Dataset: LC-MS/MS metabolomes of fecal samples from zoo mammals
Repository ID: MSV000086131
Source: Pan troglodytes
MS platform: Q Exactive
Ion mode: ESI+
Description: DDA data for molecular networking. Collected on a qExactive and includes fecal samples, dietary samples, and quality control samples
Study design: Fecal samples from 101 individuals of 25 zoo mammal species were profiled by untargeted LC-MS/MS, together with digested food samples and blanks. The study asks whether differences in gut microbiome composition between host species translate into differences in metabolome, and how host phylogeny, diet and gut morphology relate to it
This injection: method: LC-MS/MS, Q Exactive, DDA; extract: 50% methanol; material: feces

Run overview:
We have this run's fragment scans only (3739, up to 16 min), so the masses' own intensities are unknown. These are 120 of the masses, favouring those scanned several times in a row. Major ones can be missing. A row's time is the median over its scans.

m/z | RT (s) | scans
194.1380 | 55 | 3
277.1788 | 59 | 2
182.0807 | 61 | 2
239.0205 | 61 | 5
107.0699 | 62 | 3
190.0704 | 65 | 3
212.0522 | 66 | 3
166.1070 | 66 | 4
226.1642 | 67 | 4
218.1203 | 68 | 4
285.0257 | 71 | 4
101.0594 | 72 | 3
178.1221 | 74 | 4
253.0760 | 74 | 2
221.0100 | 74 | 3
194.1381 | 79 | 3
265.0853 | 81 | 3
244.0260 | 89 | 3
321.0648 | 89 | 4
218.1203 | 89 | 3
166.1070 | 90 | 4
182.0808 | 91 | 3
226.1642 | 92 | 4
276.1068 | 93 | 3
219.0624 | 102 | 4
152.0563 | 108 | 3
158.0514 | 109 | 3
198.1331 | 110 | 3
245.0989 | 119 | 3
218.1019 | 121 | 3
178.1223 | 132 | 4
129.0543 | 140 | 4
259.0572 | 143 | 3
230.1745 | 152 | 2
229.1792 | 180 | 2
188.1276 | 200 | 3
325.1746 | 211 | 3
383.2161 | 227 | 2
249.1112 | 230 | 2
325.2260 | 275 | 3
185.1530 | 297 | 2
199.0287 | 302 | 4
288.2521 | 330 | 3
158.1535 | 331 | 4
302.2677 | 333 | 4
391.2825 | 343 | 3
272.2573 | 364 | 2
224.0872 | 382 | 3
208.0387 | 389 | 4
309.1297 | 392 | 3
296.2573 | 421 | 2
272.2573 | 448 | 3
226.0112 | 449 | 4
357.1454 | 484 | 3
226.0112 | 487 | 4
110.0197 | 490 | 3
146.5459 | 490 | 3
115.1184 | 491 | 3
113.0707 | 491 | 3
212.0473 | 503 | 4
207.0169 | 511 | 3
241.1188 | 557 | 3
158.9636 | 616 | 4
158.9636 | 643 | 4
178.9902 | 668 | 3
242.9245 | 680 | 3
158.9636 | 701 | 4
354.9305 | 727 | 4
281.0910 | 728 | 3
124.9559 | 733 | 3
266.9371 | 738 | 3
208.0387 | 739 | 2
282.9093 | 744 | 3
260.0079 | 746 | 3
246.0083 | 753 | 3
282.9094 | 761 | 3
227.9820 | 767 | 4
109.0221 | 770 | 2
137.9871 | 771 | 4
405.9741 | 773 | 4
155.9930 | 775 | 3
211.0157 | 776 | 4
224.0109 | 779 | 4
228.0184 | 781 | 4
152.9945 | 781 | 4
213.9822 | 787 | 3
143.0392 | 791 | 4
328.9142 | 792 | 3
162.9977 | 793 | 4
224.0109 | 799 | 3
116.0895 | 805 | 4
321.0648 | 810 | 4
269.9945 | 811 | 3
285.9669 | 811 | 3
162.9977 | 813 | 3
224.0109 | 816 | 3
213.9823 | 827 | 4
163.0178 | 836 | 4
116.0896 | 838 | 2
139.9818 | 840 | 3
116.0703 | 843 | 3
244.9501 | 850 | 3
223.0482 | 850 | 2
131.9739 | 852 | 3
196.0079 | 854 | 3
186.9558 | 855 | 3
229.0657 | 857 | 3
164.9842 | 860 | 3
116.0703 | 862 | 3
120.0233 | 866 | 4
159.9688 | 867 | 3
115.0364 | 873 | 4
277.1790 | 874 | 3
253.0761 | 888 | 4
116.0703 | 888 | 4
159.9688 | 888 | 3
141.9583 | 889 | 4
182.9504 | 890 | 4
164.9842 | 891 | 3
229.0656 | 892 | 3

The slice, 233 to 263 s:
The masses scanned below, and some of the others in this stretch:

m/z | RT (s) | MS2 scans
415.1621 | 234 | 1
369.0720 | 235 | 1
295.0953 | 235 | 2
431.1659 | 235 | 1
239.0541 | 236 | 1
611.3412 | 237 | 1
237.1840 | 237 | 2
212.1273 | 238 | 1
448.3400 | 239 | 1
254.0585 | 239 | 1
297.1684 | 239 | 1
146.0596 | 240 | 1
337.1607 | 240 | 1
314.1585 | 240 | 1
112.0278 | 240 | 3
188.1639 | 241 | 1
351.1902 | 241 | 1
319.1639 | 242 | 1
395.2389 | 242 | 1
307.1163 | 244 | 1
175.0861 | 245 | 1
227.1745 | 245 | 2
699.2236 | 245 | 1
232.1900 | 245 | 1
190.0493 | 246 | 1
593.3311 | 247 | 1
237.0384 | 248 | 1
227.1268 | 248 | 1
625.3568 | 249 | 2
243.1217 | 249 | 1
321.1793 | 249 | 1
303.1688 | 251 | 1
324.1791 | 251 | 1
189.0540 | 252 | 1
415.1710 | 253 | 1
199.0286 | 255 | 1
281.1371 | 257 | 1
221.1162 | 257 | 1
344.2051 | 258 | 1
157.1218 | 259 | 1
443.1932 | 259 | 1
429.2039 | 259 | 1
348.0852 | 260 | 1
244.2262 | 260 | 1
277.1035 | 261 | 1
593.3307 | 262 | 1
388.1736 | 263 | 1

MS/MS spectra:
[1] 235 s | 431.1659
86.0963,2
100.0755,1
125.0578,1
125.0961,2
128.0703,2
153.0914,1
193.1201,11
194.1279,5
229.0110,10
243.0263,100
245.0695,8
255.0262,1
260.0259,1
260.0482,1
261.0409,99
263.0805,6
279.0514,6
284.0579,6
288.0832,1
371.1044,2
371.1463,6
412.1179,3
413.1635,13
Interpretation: Ion formula probably C21H28NaO8+.
Fragment ions: 193.1201 = C10H18NaO2+ | 229.0110 = C10H6NaO5+ | 243.0263 = C11H8NaO5+ | 371.1463 = C19H24NaO6+ (C2H4O2 lost)

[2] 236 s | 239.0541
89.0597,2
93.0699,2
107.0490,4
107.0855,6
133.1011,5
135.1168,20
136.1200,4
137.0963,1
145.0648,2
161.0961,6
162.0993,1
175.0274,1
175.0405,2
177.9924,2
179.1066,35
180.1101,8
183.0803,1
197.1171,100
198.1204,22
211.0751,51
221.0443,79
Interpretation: Neutral losses: H2O to 221.0443.

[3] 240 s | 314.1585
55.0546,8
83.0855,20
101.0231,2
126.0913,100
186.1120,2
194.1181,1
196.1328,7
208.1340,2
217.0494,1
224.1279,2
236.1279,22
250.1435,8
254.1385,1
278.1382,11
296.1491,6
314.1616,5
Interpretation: Ion formula C15H24NO6+; adduct and structure open. Class: Carboxylic acids and derivatives.
Fragment ions: 55.0546 = C4H7+ | 83.0855 = C6H11+ | 126.0913 = C7H12NO+ | 196.1328 = C11H18NO2+ | 236.1279 = C13H18NO3+ (C2H6O3 lost) | 250.1435 = C14H20NO3+ (CH2O2 + H2O lost) | 278.1382 = C15H20NO4+ (2 H2O lost) | 296.1491 = C15H22NO5+ (H2O lost) | 314.1616 = C15H24NO6+ precursor

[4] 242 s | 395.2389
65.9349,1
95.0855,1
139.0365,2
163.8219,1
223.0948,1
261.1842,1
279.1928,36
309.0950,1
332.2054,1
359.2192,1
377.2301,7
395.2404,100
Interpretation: Likely formula C20H36O6 ([M+Na]+, ion C20H36NaO6+).
Fragment ions: 139.0365 = C5H8NaO3+ | 279.1928 = C15H28NaO3+ | 377.2301 = C20H34NaO5+ (H2O lost) | 395.2404 = C20H36NaO6+ precursor

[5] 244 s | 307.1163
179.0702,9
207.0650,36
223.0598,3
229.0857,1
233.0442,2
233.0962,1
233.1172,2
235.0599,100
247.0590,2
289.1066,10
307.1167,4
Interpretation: Likely formula C16H18O6 ([M+H]+, ion C16H19O6+). A better scan would help confirm this.
Fragment ions: 179.0702 = C10H11O3+ | 207.0650 = C11H11O4+ | 235.0599 = C12H11O5+ (C4H8O lost) | 289.1066 = C16H17O5+ (H2O lost) | 307.1167 = C16H19O6+ precursor

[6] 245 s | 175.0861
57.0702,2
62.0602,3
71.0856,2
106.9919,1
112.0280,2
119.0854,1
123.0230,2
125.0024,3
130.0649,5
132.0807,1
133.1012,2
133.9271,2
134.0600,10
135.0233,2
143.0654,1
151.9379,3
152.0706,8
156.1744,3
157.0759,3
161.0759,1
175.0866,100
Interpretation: Ion formula C10H11N2O+; adduct and structure open.

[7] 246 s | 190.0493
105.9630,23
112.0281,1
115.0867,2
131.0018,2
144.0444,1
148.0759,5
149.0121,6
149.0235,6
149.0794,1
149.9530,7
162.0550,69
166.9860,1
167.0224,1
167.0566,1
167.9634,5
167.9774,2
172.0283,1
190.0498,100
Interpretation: Likely formula C10H7NO3 ([M+H]+, ion C10H8NO3+).
Fragment ions: 149.0235 = C8H5O3+ (C2H3N lost) | 162.0550 = C9H8NO2+ (CO lost) | 190.0498 = C10H8NO3+ precursor

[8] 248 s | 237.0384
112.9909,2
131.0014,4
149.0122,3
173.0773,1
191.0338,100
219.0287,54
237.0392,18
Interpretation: Likely formula C11H8O6 ([M+H]+, ion C11H9O6+).
Fragment ions: 191.0338 = C10H7O4+ (CH2O2 lost) | 219.0287 = C11H7O5+ (H2O lost) | 237.0392 = C11H9O6+ precursor

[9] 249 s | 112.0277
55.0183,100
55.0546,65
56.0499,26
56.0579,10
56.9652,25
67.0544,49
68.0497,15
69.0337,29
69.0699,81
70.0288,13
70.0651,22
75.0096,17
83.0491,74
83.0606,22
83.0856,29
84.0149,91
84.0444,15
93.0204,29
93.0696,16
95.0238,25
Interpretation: Low-mass fragments fit 95.0238 C4H3N2O+, 70.0288 C3H4NO+, 55.0183 C3H3O+.

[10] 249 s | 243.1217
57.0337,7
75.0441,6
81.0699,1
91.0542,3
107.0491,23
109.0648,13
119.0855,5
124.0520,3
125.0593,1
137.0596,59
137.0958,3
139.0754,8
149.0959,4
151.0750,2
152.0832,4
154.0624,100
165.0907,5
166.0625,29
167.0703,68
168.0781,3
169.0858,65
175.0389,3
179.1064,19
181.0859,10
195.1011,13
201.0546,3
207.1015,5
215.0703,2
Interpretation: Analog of Guaifenesin (COc1ccccc1OCC(O)CO); mass difference +44.0262, +C2H4O. So [M+H]+ of C12H18O5. The scaffold is a hypothesis.
Fragment ions: 57.0337 = C3H5O+ | 75.0441 = C3H7O2+ | 91.0542 = C7H7+ | 107.0491 = C7H7O+ | 109.0648 = C7H9O+ | 125.0593 = C7H9O2+ | 137.0596 = C8H9O2+ | 137.0958 = C9H13O+ | 139.0754 = C8H11O2+ | 149.0959 = C10H13O+ (C2H6O4 lost) | 151.0750 = C9H11O2+ (C3H8O3 lost) | 154.0624 = C8H10O3+• | 165.0907 = C10H13O2+ (C2H6O3 lost) | 166.0625 = C9H10O3+• | 167.0703 = C9H11O3+ (C3H8O2 lost) | 169.0858 = C9H13O3+ (C3H6O2 lost) | 179.1064 = C11H15O2+ (CH2O2 + H2O lost) | 181.0859 = C10H13O3+ (C2H6O2 lost) | 195.1011 = C11H15O3+ (CH4O2 lost) | 207.1015 = C12H15O3+ (2 H2O lost)

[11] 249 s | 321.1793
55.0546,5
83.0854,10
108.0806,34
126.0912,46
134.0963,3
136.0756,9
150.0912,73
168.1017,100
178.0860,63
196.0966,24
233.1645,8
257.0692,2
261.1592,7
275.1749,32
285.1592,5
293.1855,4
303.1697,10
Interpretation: Likely formula C17H24N2O4 ([M+H]+, ion C17H25N2O4+).
Fragment ions: 55.0546 = C4H7+ | 83.0854 = C6H11+ | 108.0806 = C7H10N+ | 126.0912 = C7H12NO+ | 136.0756 = C8H10NO+ | 150.0912 = C9H12NO+ | 168.1017 = C9H14NO2+ | 178.0860 = C10H12NO2+ | 196.0966 = C10H14NO3+ | 233.1645 = C14H21N2O+ (C3H4O3 lost) | 261.1592 = C15H21N2O2+ (C2H4O2 lost) | 275.1749 = C16H23N2O2+ (CH2O2 lost) | 285.1592 = C17H21N2O2+ (2 H2O lost) | 303.1697 = C17H23N2O3+ (H2O lost)

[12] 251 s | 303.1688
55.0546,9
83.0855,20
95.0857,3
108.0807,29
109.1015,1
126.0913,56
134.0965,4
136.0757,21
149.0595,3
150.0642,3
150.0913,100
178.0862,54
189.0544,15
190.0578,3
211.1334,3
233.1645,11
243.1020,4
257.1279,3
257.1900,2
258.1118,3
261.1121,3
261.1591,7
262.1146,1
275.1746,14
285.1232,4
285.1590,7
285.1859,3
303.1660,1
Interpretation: Elutes with scan 11, and the two masses fit one molecule, C17H24N2O4, as [M+H]+ there and [M+H-H2O]+ here. So this ion is probably C17H23N2O3+.
Fragment ions: 55.0546 = C4H7+ | 83.0855 = C6H11+ | 108.0807 = C7H10N+ | 126.0913 = C7H12NO+ | 136.0757 = C8H10NO+ | 150.0913 = C9H12NO+ | 178.0862 = C10H12NO2+ | 189.0544 = C11H9O3+ | 233.1645 = C14H21N2O+ (C3H2O2 lost) | 261.1591 = C15H21N2O2+ (C2H2O lost) | 275.1746 = C16H23N2O2+ (CO lost) | 285.1590 = C17H21N2O2+ (H2O lost)

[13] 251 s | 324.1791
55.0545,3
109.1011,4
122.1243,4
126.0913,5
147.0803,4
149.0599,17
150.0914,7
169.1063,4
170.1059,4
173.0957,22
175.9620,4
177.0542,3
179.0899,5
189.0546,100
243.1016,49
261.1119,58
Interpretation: Likely formula C17H22O5 ([M+NH4]+, ion C17H26NO5+). Class: Coumarins and derivatives.
Fragment ions: 147.0803 = C10H11O+ | 149.0599 = C9H9O2+ | 150.0914 = C9H12NO+ | 173.0957 = C12H13O+ | 243.1016 = C15H15O3+ | 261.1119 = C15H17O4+
Ranked candidates for C17H22O5 [M+NH4]+: 39% CCOC(C)(C)C(O)Cc1c(OC)ccc2ccc(=O)oc12 | 4% 8-(2-ethoxy-3-hydroxy-3-methylbutyl)-7-methoxychromen-2-one, CCOC(Cc1c(OC)ccc2ccc(=O)oc12)C(C)(C)O | 57% other

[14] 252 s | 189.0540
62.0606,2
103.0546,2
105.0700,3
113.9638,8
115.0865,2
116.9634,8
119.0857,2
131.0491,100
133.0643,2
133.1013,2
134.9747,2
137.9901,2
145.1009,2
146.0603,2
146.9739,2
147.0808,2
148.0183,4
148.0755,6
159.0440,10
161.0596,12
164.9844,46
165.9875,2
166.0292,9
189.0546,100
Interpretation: Likely formula C11H8O3 ([M+H]+, ion C11H9O3+).
Fragment ions: 131.0491 = C9H7O+ (C2H2O2 lost) | 159.0440 = C10H7O2+ (CH2O lost) | 161.0596 = C10H9O2+ (CO lost) | 189.0546 = C11H9O3+ precursor
Ranked candidates for C11H8O3 [M+H]+: 6% [1,3]dioxolo[4,5-h][3]benzoxepine, C1=Cc2cc3c(cc2C=CO1)OCO3 | 4% benzo[f][1,3]benzodioxol-4-ol, Oc1c2c(cc3ccccc13)OCO2 | 90% other

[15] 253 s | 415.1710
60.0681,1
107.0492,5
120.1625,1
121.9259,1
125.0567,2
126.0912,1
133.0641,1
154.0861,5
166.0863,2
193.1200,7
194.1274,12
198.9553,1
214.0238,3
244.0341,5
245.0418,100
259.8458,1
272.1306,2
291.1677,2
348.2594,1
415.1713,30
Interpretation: Likely formula C21H28O7 ([M+Na]+, ion C21H28NaO7+).
Fragment ions: 107.0492 = C7H7O+ | 193.1200 = C10H18NaO2+ | 245.0418 = C11H10NaO5+ | 415.1713 = C21H28NaO7+ precursor
Ranked candidates for C21H28O7 [M+Na]+: 12% COc1cc2ccc(=O)oc2c(OC)c1OCC=C(C)CCC(O)C(C)(C)O (in silico) | 9% CC(=CCOc1c(CCC(=O)O)c(O)cc2occc12)CCC(O)C(C)(C)O | 8% Altissimacoumarin C, COc1cc2ccc(=O)oc2c(OC)c1OCC(O)C(C)(O)CCC=C(C)C | 71% other

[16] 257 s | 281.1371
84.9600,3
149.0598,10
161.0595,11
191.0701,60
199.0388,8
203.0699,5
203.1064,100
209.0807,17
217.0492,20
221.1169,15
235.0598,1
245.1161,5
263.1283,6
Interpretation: Likely formula C15H20O5 ([M+H]+, ion C15H21O5+).
Fragment ions: 149.0598 = C9H9O2+ | 161.0595 = C10H9O2+ | 191.0701 = C11H11O3+ (C4H10O2 lost) | 203.0699 = C12H11O3+ | 203.1064 = C13H15O2+ (C2H6O3 lost) | 209.0807 = C11H13O4+ (C4H8O lost) | 221.1169 = C13H17O3+ (C2H4O2 lost) | 245.1161 = C15H17O3+ (2 H2O lost) | 263.1283 = C15H19O4+ (H2O lost)

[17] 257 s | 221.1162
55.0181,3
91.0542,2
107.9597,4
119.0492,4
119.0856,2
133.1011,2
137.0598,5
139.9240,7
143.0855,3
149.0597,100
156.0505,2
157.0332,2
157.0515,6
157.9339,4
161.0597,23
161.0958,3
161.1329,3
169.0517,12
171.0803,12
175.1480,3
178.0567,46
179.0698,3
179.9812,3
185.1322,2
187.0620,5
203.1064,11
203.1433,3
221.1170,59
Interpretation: Ion formula C13H17O3+; adduct and structure open.
Fragment ions: 119.0492 = C8H7O+ | 137.0598 = C8H9O2+ (C5H8O lost) | 149.0597 = C9H9O2+ (C4H8O lost) | 161.0597 = C10H9O2+ (C3H8O lost) | 171.0803 = C12H11O+ | 203.1064 = C13H15O2+ (H2O lost) | 221.1170 = C13H17O3+ precursor

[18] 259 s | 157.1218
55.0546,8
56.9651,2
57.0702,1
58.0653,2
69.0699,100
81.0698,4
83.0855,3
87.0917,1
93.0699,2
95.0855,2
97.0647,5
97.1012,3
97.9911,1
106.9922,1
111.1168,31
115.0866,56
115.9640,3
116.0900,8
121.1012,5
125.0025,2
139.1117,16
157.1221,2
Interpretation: Likely formula C9H16O2 ([M+H]+, ion C9H17O2+). Class: Lactones.
Fragment ions: 55.0546 = C4H7+ | 69.0699 = C5H9+ (C4H8O2 lost) | 81.0698 = C6H9+ (C3H8O2 lost) | 97.0647 = C6H9O+ (C3H8O lost) | 111.1168 = C8H15+ (CH2O2 lost) | 121.1012 = C9H13+ (2 H2O lost) | 139.1117 = C9H15O+ (H2O lost) | 157.1221 = C9H17O2+ precursor
Ranked candidates for C9H16O2 [M+H]+: 5% Delta-nonalactone, CCCCC1CCCC(=O)O1 | 4% 5-butan-2-yl-3-methyloxolan-2-one, CCC(C)C1CC(C)C(=O)O1 | 4% 3-methyl-6-propyloxan-2-one, CCCC1CCC(C)C(=O)O1 | 4% 7-ethyl-3-methyloxepan-2-one, CCC1CCCC(C)C(=O)O1 | 83% other

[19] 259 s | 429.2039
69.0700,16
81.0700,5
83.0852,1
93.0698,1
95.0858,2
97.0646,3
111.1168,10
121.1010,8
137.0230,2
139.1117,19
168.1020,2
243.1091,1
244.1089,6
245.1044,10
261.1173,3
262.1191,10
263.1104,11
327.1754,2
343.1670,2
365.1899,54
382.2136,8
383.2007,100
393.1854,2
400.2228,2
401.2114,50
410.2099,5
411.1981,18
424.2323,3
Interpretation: [M+H]+ of C28H28O4; a weak lead is O=C(O)C1(c2ccc3c(c2)OCC(Cc2ccc(-c4ccccc4)cc2)C3O)CCCC1 or something close to it.
Fragment ions: 69.0700 = C5H9+ | 81.0700 = C6H9+ | 111.1168 = C8H15+ | 121.1010 = C9H13+ | 139.1117 = C9H15O+ | 262.1191 = C15H18O4+• | 365.1899 = C27H25O+ (CH2O2 + H2O lost) | 383.2007 = C27H27O2+ (CH2O2 lost) | 401.2114 = C27H29O3+ (CO lost)
Ranked candidates for C28H28O4 [M+H]+: 29% O=C(O)C1(c2ccc3c(c2)OCC(Cc2ccc(-c4ccccc4)cc2)C3O)CCCC1 | 71% other

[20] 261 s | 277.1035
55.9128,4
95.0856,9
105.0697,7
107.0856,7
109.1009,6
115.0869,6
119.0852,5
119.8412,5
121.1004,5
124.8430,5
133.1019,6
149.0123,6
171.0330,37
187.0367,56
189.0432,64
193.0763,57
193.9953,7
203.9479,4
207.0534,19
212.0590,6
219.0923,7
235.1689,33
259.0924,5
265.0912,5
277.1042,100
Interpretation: Low-mass fragments fit 119.0852 C9H11+, 115.0869 C5H11N2O+, 109.1009 C8H13+, 107.0856 C8H11+, 105.0697 C8H9+, 95.0856 C7H11+.

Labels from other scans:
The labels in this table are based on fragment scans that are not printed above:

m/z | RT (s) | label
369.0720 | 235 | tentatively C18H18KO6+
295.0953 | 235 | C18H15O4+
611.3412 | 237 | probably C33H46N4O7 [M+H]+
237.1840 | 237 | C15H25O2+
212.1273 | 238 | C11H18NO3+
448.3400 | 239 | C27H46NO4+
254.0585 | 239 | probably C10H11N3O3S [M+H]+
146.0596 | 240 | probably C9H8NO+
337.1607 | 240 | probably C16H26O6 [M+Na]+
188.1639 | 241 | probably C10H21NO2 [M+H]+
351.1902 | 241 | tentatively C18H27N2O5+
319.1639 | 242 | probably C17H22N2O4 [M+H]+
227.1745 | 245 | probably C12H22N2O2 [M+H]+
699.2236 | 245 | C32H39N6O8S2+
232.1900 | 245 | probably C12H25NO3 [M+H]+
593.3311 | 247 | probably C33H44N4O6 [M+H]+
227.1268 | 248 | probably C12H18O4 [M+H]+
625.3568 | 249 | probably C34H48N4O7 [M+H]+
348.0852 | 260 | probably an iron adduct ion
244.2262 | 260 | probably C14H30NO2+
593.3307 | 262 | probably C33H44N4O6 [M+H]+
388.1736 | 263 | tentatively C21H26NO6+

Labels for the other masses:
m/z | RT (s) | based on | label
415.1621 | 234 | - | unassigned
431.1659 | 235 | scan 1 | tentatively C21H28NaO8+
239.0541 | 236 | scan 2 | unassigned
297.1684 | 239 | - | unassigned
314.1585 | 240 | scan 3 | C15H24NO6+
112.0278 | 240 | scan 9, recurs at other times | unassigned (perhaps background, or a peak's tail)
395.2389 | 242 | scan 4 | probably C20H36O6 [M+Na]+
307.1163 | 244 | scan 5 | probably C16H18O6 [M+H]+
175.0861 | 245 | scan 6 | probably C10H11N2O+
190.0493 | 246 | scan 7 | probably C10H7NO3 [M+H]+
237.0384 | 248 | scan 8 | probably C11H8O6 [M+H]+
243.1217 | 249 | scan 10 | probably C12H18O5 [M+H]+
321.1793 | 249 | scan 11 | probably C17H24N2O4 [M+H]+
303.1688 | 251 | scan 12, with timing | probably [M+H-H2O]+ of the molecule that gives 321.1793 (C17H24N2O4)
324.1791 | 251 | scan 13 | probably C17H22O5 [M+NH4]+
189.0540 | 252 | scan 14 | probably C11H8O3 [M+H]+
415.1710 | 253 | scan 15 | probably C21H28O7 [M+Na]+
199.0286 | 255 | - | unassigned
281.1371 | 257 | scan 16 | probably C15H20O5 [M+H]+
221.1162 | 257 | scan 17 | C13H17O3+
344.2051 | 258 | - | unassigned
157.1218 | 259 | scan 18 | probably C9H16O2 [M+H]+
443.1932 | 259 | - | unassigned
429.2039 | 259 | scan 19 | tentatively O=C(O)C1(c2ccc3c(c2)OCC(Cc2ccc(-c4ccccc4)cc2)C3O)CCCC1 or an isomer, C28H28O4 [M+H]+
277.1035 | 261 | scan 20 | unassigned

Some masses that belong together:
- At 249 s, 2 masses probably come from one molecule, C17H24N2O4: 321.1793 [M+H]+ and 303.1688 [M+H-H2O]+.